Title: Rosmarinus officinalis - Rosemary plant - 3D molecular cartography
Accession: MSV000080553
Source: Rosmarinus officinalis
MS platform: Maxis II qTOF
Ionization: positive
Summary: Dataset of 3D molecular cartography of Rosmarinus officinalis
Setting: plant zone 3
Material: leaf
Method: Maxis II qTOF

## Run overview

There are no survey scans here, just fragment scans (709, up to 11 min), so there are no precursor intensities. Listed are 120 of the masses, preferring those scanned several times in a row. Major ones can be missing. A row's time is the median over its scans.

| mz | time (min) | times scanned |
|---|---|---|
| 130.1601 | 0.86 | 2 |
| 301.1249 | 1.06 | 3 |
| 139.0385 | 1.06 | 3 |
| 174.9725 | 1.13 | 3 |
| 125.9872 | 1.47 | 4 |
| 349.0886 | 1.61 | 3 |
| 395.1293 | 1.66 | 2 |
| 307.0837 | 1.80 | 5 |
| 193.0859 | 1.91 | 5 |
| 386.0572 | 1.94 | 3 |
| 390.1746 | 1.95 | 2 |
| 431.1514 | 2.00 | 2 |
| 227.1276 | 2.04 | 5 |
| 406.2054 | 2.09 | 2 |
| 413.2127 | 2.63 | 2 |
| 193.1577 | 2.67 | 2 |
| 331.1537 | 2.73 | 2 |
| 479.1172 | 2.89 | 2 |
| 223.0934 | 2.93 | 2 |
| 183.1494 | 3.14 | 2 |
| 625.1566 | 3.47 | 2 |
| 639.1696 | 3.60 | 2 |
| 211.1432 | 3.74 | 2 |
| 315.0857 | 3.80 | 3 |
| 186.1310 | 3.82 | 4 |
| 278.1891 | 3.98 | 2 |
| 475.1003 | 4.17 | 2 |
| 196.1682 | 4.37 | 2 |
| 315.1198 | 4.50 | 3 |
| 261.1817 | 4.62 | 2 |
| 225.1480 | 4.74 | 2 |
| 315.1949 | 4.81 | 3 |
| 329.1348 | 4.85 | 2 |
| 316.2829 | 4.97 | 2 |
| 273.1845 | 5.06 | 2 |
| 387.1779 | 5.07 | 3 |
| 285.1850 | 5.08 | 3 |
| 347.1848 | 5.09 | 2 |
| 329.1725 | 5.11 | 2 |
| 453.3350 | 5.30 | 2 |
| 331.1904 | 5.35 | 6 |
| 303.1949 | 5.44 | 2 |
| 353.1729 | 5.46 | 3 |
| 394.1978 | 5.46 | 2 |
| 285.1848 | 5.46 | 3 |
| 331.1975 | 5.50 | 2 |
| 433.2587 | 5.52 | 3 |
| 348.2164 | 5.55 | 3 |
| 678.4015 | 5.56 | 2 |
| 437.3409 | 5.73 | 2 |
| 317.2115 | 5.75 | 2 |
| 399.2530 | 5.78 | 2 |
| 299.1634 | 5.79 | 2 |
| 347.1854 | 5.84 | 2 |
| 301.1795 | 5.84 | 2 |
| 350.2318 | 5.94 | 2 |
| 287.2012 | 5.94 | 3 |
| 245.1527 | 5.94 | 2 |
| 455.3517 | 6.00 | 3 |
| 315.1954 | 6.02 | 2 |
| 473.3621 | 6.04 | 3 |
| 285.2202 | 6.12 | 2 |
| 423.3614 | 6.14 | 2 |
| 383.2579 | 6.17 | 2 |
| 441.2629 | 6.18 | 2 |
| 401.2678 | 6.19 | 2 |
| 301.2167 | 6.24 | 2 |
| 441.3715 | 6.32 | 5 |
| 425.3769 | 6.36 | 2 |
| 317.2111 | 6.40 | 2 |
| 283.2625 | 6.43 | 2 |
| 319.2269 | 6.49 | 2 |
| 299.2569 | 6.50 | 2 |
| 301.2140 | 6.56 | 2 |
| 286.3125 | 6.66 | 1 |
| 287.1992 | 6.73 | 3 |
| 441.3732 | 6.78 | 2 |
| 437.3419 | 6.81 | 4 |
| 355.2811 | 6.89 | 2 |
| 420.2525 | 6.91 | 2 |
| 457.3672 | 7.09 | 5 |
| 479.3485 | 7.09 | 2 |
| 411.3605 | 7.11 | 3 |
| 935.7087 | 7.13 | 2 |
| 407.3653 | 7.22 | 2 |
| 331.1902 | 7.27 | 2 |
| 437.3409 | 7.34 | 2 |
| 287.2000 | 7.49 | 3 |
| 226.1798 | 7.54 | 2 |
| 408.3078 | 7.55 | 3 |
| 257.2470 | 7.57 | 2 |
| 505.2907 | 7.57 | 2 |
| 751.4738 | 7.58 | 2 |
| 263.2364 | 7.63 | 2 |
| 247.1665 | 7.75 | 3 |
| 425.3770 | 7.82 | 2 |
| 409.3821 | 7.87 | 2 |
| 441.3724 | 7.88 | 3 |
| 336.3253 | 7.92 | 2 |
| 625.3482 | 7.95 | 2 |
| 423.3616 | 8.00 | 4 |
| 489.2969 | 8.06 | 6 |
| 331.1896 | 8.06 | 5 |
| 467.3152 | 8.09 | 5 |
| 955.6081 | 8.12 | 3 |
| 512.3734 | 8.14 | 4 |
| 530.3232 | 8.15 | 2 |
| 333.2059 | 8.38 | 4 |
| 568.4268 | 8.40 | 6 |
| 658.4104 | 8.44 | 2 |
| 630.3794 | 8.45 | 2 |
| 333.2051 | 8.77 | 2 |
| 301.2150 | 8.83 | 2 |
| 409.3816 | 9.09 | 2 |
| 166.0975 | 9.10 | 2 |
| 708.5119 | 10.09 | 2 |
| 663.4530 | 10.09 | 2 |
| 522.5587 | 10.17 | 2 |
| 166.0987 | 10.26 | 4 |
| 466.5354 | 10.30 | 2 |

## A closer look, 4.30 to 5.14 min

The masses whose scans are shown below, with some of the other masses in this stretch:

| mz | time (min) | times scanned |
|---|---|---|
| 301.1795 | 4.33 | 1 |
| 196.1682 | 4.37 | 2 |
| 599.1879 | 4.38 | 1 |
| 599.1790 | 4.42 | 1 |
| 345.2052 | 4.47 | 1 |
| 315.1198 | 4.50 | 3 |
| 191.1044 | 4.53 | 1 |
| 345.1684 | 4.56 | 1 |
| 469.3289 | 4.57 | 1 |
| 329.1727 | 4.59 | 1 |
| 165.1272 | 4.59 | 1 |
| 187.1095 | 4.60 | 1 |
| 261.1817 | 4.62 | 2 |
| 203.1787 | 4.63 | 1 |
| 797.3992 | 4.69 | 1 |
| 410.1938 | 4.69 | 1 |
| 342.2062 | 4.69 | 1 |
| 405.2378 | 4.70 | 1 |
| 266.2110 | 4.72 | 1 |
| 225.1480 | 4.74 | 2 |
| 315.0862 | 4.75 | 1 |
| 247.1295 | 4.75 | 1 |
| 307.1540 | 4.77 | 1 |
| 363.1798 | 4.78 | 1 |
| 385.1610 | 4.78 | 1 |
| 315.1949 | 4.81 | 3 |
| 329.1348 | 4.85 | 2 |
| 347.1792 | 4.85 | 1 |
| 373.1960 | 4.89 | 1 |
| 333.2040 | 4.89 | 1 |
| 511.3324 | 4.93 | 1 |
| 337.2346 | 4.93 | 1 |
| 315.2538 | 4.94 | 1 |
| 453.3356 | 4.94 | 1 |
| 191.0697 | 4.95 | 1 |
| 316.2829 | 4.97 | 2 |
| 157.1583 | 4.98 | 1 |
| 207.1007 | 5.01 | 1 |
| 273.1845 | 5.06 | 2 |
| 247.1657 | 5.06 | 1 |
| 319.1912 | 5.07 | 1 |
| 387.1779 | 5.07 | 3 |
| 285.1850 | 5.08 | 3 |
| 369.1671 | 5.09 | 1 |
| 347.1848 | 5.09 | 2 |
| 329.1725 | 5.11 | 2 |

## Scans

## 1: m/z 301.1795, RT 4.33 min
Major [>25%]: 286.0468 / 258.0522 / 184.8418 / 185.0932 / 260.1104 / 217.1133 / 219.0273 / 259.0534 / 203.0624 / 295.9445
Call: Composition C19H25O3+; not identified further. A better scan would help confirm this.

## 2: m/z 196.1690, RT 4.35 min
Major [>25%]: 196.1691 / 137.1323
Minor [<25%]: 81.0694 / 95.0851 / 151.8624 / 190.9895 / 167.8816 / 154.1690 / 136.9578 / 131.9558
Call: Composition C12H22NO+; not identified further. Class: Prenol lipids.
Annotated peaks: 81.0694 C6H9+; 95.0851 C7H11+; 137.1323 C10H17+ loss of C2H5NO; 196.1691 C12H22NO+ precursor

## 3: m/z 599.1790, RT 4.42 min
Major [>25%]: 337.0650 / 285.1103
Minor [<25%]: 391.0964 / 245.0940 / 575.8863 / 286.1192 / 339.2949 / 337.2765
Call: Tentative formulas, best first: C34H28N2NaO7+ 0.09. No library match.

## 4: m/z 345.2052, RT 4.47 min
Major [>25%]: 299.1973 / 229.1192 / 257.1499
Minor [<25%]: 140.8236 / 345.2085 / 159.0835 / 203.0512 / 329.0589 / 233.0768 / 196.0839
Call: Likely formula C21H28O4 ([M+H]+, ion C21H29O4+).

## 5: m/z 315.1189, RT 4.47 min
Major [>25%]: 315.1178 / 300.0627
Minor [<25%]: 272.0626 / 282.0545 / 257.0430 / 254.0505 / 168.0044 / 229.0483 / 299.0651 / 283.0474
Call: Best ion formula, uncertain: C16H20NaO5+. This ion alone may not settle the call.

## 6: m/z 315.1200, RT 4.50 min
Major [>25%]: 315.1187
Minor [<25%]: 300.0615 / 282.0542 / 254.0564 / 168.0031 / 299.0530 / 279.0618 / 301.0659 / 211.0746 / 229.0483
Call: Composition C16H20NaO5+; not identified further. This ion alone may not settle the call.

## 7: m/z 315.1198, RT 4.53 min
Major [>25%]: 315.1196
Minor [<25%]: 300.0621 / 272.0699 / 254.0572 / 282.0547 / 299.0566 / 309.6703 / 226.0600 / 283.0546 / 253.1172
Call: Composition C16H20NaO5+; not identified further. This ion alone may not settle the call.

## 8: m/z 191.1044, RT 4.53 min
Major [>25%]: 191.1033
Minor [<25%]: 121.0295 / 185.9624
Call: Best ion formula, uncertain: C10H16NaO2+. A better scan would help confirm this.

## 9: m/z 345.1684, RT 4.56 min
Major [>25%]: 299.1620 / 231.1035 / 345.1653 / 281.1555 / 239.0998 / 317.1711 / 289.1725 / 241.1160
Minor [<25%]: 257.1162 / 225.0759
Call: Mass differences fit CH2O2 to 299.1620. No confident formula. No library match.

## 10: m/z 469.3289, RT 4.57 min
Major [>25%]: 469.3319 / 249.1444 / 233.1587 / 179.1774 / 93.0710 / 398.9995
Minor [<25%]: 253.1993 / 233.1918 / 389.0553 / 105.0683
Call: Best ion formula, uncertain: C30H45O4+. A better scan would help confirm this. Much of the strong signal is not assigned to this ion.

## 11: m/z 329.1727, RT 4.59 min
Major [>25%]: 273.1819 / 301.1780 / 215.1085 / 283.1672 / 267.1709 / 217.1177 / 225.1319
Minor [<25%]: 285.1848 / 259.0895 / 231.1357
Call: Mass differences fit CO to 301.1780, CH2O2 to 283.1672. No confident formula. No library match.

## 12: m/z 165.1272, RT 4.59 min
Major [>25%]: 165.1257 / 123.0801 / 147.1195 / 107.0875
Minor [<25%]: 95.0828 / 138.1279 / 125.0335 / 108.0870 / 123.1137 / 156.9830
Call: Likely formula C11H16O ([M+H]+, ion C11H17O+).

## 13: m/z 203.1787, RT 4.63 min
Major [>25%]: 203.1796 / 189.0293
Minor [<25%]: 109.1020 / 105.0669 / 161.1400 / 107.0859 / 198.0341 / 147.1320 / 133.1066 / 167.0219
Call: Composition C15H23+; not identified further. A better scan would help confirm this.

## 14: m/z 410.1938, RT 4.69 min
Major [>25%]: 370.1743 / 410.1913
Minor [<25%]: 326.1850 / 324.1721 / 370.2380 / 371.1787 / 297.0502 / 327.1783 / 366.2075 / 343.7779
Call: Best ion formula, uncertain: C22H29NNaO5+. This ion alone may not settle the call.

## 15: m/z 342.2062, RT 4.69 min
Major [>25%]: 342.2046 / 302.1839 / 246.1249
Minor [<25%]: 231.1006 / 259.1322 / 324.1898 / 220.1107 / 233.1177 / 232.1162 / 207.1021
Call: Best ion formula, uncertain: C21H28NO3+.

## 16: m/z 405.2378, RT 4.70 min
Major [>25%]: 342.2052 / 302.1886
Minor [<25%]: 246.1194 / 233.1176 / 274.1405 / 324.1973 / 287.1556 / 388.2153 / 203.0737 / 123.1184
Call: Best ion formula, uncertain: C22H33N2O5+.
Annotated peaks: 233.1176 C14H17O3+; 302.1886 C19H26O3+•; 342.2052 C21H28NO3+ loss of CH5NO2

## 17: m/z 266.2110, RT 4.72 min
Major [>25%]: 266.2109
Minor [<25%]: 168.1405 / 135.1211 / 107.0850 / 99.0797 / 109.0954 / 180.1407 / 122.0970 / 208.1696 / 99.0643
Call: Best ion formula, uncertain: C16H28NO2+.

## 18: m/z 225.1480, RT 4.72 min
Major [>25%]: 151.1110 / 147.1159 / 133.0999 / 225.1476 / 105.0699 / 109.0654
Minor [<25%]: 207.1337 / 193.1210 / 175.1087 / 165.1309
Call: Likely formula C13H20O3 ([M+H]+, ion C13H21O3+).
Possible structures for C13H20O3 [M+H]+ (probability): Methyl jasmonate, CCC=CCC1C(=O)CCC1CC(=O)OC 0.21; other 0.79
Annotated peaks: 105.0699 C8H9+; 109.0654 C7H9O+; 133.0999 C10H13+ loss of C3H8O3; 147.1159 C11H15+ loss of C2H6O3; 151.1110 C10H15O+ loss of C3H6O2; 193.1210 C12H17O2+ loss of CH4O; 225.1476 C13H21O3+ precursor

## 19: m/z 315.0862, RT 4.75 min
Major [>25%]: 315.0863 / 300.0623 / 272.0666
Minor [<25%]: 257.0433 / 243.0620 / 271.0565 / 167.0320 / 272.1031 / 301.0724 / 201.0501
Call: Tentatively Pilloin, COc1cc(O)c2c(=O)cc(-c3ccc(OC)c(O)c3)oc2c1 (C17H14O6, [M+H]+). Class: Flavonoids.
Possible structures for C17H14O6 [M+H]+ (probability): Pilloin, COc1cc(O)c2c(=O)cc(-c3ccc(OC)c(O)c3)oc2c1 0.70; Velutin, COc1cc(O)c2c(=O)cc(-c3ccc(O)c(OC)c3)oc2c1 0.08; other 0.22
Annotated peaks: 257.0433 C14H9O5+ loss of C3H6O; 272.0666 C15H12O5+•; 300.0623 C16H12O6+•; 315.0863 C17H15O6+ precursor

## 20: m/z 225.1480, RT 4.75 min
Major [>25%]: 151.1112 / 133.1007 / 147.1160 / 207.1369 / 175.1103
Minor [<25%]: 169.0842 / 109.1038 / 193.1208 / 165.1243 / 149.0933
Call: Methyl jasmonate, C13H20O3, [M+H]+, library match (level 2). SMILES CCC=CCC1C(=O)CCC1CC(=O)OC. Compound class: Fatty Acyls.
Annotated peaks: 133.1007 C10H13+ loss of C3H8O3; 147.1160 C11H15+ loss of C2H6O3; 151.1112 C10H15O+ from *C1CCC(=O)C1CC=CCC; 175.1103 C12H15O+; 193.1208 C12H17O2+ loss of CH4O; 207.1369 C13H19O2+ loss of H2O

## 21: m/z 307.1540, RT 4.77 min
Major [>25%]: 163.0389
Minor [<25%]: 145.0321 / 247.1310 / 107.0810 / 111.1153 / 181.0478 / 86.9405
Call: Composition C17H23O5+; not identified further.
Possible structures for C17H22O5 [M+H]+ (probability): CCCCOC(=O)C=Cc1ccc(O)c(OC(=O)C(C)C)c1 0.11; CCCCOC(=O)C=Cc1ccc(OC(=O)C(C)C)c(O)c1 0.08; other 0.81
Annotated peaks: 163.0389 C9H7O3+; 247.1310 C15H19O3+ loss of C2H4O2

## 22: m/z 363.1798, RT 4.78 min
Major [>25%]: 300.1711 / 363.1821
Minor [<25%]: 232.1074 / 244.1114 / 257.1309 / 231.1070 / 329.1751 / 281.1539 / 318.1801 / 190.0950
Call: Likely formula C20H26O6 ([M+H]+, ion C20H27O6+).
Possible structures for C20H26O6 [M+H]+ (probability): CC(C)c1cc2c(c(O)c1O)C1(C(=O)O)CCCC(C)(C)C1C(=O)C2O 0.14; CC(C)c1cc(O)c2c(c1O)C(O)C(=O)C1C(C)(C)CCCC21C(=O)O 0.12; other 0.74
Annotated peaks: 232.1074 C14H16O3+•; 281.1539 C19H21O2+; 300.1711 C19H24O3+•; 363.1821 C20H27O6+ precursor

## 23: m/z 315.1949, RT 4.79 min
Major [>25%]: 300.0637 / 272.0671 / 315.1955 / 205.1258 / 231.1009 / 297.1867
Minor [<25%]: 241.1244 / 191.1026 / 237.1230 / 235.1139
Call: Best ion formula, uncertain: C20H27O3+.

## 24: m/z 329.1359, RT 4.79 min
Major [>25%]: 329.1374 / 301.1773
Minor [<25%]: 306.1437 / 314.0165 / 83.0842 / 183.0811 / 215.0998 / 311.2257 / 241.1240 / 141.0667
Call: Composition C17H22NaO5+; not identified further. This ion alone may not settle the call.

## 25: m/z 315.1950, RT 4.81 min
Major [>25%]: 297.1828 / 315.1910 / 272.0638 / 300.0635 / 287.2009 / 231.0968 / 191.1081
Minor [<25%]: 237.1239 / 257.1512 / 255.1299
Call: Composition C20H27O3+; not identified further.

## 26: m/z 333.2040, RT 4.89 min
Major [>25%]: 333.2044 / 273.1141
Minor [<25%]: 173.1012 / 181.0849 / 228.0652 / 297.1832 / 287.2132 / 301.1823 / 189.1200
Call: Best ion formula, uncertain: C20H29O4+. A better scan would help confirm this.

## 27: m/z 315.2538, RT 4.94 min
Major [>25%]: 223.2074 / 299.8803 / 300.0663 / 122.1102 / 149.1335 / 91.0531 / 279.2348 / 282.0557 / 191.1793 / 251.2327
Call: Best ion formula, uncertain: C18H35O4+. A better scan would help confirm this.

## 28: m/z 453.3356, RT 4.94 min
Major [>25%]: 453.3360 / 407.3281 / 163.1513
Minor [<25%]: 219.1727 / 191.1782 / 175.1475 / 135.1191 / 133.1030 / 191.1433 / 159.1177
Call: Composition C30H45O3+; not identified further.

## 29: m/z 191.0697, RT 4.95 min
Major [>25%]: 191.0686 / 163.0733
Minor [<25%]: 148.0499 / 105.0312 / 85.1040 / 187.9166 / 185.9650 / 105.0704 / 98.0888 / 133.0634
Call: Best ion formula, uncertain: C11H11O3+. The call may need more than this one scan.

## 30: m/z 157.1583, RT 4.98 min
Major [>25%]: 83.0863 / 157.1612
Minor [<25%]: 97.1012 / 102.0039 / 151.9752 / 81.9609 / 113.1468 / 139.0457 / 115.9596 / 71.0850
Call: Tentatively Menthol(-), CC1CCC(C(C)C)C(O)C1 (C10H20O, [M+H]+).
Possible structures for C10H20O [M+H]+ (probability): Menthol(-), CC1CCC(C(C)C)C(O)C1 0.56; 3-ethyl-4,5-dimethylcyclohexan-1-ol, CCC1CC(O)CC(C)C1C 0.03; other 0.41
Annotated peaks: 83.0863 C6H11+ loss of C4H10O; 97.1012 C7H13+ loss of C3H8O

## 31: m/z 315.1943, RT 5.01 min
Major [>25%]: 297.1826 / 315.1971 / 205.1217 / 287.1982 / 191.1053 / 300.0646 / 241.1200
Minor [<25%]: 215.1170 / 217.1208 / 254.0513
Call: Mass differences fit H2O to 297.1826, CO to 287.1982. Tentative formulas, best first: C20H27O3+ 0.84. If C20H27O3+: fragments: 297.1826 C20H25O2+, 287.1982 C19H27O2+, 217.1208 C14H17O2+, 205.1217 C13H17O2+, 191.1053 C12H15O2+. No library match.

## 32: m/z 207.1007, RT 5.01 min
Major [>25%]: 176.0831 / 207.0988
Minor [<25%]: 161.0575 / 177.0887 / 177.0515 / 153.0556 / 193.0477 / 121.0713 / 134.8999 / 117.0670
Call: Mass differences fit C2H6O to 161.0575. No confident formula. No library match.

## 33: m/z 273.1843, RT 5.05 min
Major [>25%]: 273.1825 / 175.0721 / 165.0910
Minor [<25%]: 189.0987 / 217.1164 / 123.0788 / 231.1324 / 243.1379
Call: Best ion formula, uncertain: C18H25O2+. A better scan would help confirm this.

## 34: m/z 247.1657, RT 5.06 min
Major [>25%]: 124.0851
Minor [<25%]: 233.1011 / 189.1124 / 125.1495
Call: Best ion formula, uncertain: C12H19N6+. A better scan would help confirm this. Much of the strong signal is not assigned to this ion.

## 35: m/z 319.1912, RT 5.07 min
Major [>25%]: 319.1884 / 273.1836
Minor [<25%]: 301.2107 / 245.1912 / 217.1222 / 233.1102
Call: Best ion formula, uncertain: C19H27O4+.
Possible structures for C19H26O4 [M+H]+ (probability): CC1CCC2C(C)CC3C4C(C)(C)OC(=O)C4(C)C(=O)C23C1=O 0.12; other 0.88
Annotated peaks: 217.1222 C14H17O2+; 273.1836 C18H25O2+ loss of CH2O2; 319.1884 C19H27O4+ precursor

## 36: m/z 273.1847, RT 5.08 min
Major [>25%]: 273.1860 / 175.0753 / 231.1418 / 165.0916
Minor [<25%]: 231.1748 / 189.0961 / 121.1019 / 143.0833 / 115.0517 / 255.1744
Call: Best ion formula, uncertain: C18H25O2+.

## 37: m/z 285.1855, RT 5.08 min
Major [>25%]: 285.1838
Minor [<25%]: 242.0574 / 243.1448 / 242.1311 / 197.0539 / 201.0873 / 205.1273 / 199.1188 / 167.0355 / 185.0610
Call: Best ion formula, uncertain: C19H25O2+. May be an in-source fragment.

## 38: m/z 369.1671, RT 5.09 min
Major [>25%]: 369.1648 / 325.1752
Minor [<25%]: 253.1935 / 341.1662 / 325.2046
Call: Best ion formula, uncertain: C20H26NaO5+.
Annotated peaks: 325.1752 C19H26NaO3+ loss of CO2; 369.1648 C20H26NaO5+ precursor

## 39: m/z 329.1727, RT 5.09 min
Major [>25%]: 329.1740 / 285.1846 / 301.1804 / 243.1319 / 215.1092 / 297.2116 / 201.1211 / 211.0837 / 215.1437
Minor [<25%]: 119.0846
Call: Best ion formula, uncertain: C20H25O4+. This ion alone may not settle the call.

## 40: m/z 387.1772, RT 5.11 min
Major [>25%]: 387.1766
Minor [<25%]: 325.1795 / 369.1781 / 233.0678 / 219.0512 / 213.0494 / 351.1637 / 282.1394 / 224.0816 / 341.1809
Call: Best ion formula, uncertain: C20H28NaO6+. A better scan would help confirm this.

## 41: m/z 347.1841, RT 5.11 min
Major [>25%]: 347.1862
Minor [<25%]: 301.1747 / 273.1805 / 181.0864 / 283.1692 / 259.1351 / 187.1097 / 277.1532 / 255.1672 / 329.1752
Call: Likely formula C20H26O5 ([M+H]+, ion C20H27O5+).

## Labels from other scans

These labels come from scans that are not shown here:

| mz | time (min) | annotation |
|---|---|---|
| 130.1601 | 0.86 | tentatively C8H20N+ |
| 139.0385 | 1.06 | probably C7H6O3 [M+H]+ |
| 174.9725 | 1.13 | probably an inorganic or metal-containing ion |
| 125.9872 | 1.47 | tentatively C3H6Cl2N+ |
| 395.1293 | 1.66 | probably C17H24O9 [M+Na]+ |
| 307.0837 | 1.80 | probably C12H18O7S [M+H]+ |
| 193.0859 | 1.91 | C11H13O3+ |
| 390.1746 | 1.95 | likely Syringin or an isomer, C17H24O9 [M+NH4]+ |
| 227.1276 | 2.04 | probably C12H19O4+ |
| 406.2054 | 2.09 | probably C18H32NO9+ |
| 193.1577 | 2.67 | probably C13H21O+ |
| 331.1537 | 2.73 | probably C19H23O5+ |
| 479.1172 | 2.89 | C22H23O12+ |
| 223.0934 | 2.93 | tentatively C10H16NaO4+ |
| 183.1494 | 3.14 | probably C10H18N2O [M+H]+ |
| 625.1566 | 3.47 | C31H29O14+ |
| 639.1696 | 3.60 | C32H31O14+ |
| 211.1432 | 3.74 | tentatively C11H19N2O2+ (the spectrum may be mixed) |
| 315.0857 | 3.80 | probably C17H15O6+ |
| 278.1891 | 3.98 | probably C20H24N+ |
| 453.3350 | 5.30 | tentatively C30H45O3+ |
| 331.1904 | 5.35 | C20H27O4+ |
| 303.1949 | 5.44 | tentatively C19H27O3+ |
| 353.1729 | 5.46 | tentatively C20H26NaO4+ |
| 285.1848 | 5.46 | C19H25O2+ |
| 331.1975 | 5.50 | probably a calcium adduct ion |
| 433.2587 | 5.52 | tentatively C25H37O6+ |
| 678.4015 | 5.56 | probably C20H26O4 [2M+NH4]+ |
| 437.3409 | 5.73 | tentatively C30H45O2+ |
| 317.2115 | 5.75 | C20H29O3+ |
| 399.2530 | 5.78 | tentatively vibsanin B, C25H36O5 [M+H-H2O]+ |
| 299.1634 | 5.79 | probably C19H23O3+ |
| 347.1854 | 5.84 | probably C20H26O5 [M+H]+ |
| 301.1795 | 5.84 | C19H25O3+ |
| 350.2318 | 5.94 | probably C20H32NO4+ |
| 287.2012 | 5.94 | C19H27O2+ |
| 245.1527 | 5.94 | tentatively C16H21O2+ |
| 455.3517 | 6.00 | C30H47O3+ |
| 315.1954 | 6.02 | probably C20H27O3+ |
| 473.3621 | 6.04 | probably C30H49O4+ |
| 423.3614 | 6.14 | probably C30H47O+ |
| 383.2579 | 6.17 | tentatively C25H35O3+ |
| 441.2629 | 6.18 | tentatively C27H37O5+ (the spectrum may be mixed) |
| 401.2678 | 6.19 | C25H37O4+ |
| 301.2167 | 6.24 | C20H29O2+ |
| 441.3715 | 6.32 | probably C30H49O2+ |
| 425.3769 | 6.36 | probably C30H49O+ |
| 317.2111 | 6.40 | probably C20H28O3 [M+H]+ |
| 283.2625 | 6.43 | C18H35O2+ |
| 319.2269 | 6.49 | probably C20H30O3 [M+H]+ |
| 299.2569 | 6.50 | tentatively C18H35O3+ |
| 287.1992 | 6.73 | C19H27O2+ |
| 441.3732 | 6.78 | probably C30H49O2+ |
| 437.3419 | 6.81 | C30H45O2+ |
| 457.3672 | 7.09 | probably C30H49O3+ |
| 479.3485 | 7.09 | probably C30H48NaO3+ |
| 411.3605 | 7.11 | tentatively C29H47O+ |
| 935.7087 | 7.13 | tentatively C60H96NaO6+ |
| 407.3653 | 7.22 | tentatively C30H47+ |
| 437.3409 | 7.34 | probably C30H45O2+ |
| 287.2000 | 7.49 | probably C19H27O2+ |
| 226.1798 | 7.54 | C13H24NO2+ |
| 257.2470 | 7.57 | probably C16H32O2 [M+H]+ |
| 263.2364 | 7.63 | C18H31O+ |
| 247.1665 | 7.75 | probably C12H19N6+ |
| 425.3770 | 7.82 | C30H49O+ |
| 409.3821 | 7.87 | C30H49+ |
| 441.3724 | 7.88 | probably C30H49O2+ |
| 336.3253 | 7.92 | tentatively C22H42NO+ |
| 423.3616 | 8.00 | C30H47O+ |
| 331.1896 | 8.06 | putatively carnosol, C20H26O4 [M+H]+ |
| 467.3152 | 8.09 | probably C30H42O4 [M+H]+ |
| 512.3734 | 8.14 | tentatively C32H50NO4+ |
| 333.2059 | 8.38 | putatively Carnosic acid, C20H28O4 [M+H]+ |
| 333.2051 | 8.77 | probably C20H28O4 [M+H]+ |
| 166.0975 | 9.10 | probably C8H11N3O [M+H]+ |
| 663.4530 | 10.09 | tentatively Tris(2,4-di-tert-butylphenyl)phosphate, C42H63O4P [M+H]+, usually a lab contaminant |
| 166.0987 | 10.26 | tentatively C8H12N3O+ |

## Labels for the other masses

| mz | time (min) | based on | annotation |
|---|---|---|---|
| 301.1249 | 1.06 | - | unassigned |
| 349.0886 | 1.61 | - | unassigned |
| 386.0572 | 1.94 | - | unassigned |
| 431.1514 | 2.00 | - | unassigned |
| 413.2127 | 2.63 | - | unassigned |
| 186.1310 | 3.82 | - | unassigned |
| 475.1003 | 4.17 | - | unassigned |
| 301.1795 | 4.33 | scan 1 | probably C19H25O3+ |
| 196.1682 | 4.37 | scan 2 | C12H22NO+ |
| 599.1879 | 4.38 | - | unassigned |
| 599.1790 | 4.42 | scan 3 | unassigned |
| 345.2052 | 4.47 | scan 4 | probably C21H28O4 [M+H]+ |
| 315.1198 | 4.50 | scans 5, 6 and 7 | tentatively C16H20NaO5+ |
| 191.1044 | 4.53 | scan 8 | tentatively C10H16NaO2+ |
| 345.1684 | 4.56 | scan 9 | unassigned |
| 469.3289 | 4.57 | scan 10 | tentatively C30H45O4+ (the spectrum may be mixed) |
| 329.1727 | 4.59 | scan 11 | unassigned |
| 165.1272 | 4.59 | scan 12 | probably C11H16O [M+H]+ |
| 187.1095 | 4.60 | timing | probably [M+Na]+ of the molecule that gives 165.1272 (C11H16O) |
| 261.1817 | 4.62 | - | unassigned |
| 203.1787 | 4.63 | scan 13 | probably C15H23+ |
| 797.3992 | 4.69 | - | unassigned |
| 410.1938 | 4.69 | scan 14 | tentatively C22H29NNaO5+ |
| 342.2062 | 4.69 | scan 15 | tentatively C21H28NO3+ |
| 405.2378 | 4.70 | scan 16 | tentatively C22H33N2O5+ |
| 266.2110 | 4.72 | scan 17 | tentatively C16H28NO2+ |
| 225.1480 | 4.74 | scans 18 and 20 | putatively Methyl jasmonate, C13H20O3 [M+H]+ |
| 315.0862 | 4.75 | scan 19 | tentatively Pilloin, C17H14O6 [M+H]+ |
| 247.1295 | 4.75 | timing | probably [M+Na]+ of the molecule that gives 225.1480 (putatively Methyl jasmonate) |
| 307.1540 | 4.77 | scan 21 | C17H23O5+ |
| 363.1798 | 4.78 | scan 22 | probably C20H26O6 [M+H]+ |
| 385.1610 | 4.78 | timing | probably [M+Na]+ of the molecule that gives 363.1798 (C20H26O6) |
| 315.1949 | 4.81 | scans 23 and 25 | tentatively C20H27O3+ |
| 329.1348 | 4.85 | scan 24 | probably C17H22NaO5+ |
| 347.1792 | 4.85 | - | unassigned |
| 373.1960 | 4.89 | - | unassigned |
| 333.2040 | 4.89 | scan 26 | tentatively C20H29O4+ |
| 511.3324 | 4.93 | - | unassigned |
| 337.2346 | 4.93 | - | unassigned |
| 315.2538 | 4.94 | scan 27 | tentatively C18H35O4+ |
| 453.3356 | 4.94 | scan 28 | probably C30H45O3+ |
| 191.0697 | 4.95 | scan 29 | tentatively C11H11O3+ |
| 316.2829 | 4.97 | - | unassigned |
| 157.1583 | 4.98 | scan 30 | tentatively Menthol(-), C10H20O [M+H]+ |
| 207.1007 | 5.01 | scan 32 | unassigned |
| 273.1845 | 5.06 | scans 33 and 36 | tentatively C18H25O2+ |
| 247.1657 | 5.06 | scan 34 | tentatively C12H19N6+ (the spectrum may be mixed) |
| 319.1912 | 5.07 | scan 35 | tentatively C19H27O4+ |
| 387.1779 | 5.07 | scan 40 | tentatively C20H28NaO6+ |
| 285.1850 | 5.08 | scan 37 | tentatively C19H25O2+ |
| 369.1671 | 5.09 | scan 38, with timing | probably [M+Na]+ of the molecule that gives 347.1848 (C20H26O5) |
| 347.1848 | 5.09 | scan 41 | probably C20H26O5 [M+H]+ |
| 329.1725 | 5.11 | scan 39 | tentatively C20H25O4+ |
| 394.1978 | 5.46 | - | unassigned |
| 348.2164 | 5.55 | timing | probably [M+NH4]+ of the molecule that gives 678.4015 (C20H26O4) |
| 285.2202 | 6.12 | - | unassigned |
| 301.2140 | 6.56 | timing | probably [M+H-H2O]+ of the molecule that gives 319.2269 (C20H30O3) |
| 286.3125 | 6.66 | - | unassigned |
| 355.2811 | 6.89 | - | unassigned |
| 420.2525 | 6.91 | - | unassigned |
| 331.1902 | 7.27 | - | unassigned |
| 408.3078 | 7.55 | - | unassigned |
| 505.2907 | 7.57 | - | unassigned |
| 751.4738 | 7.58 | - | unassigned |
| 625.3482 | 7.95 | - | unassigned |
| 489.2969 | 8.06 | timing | probably [M+Na]+ of the molecule that gives 467.3152 (C30H42O4) |
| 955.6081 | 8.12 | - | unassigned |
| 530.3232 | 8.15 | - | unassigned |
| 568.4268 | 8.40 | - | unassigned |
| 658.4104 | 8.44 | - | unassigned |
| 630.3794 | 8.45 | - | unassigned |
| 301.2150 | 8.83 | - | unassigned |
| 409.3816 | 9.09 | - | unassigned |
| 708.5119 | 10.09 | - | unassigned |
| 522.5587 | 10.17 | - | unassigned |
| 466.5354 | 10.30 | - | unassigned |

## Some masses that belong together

- At 4.59 min, 2 masses probably come from one molecule, C11H16O: 165.1272 [M+H]+ and 187.1095 [M+Na]+.
- At 4.74 min, 2 masses probably come from one molecule, putatively Methyl jasmonate (C13H20O3): 225.1480 [M+H]+ and 247.1295 [M+Na]+.
- At 4.78 min, 2 masses probably come from one molecule, C20H26O6: 363.1798 [M+H]+ and 385.1610 [M+Na]+.
- At 5.09 min, 2 masses probably come from one molecule, C20H26O5: 347.1848 [M+H]+ and 369.1671 [M+Na]+.
- At 5.56 min, 2 masses probably come from one molecule, C20H26O4: 678.4015 [2M+NH4]+ and 348.2164 [M+NH4]+.
- At 6.49 min, 2 masses probably come from one molecule, C20H30O3: 319.2269 [M+H]+ and 301.2140 [M+H-H2O]+.
- At 8.09 min, 2 masses probably come from one molecule, C30H42O4: 467.3152 [M+H]+ and 489.2969 [M+Na]+.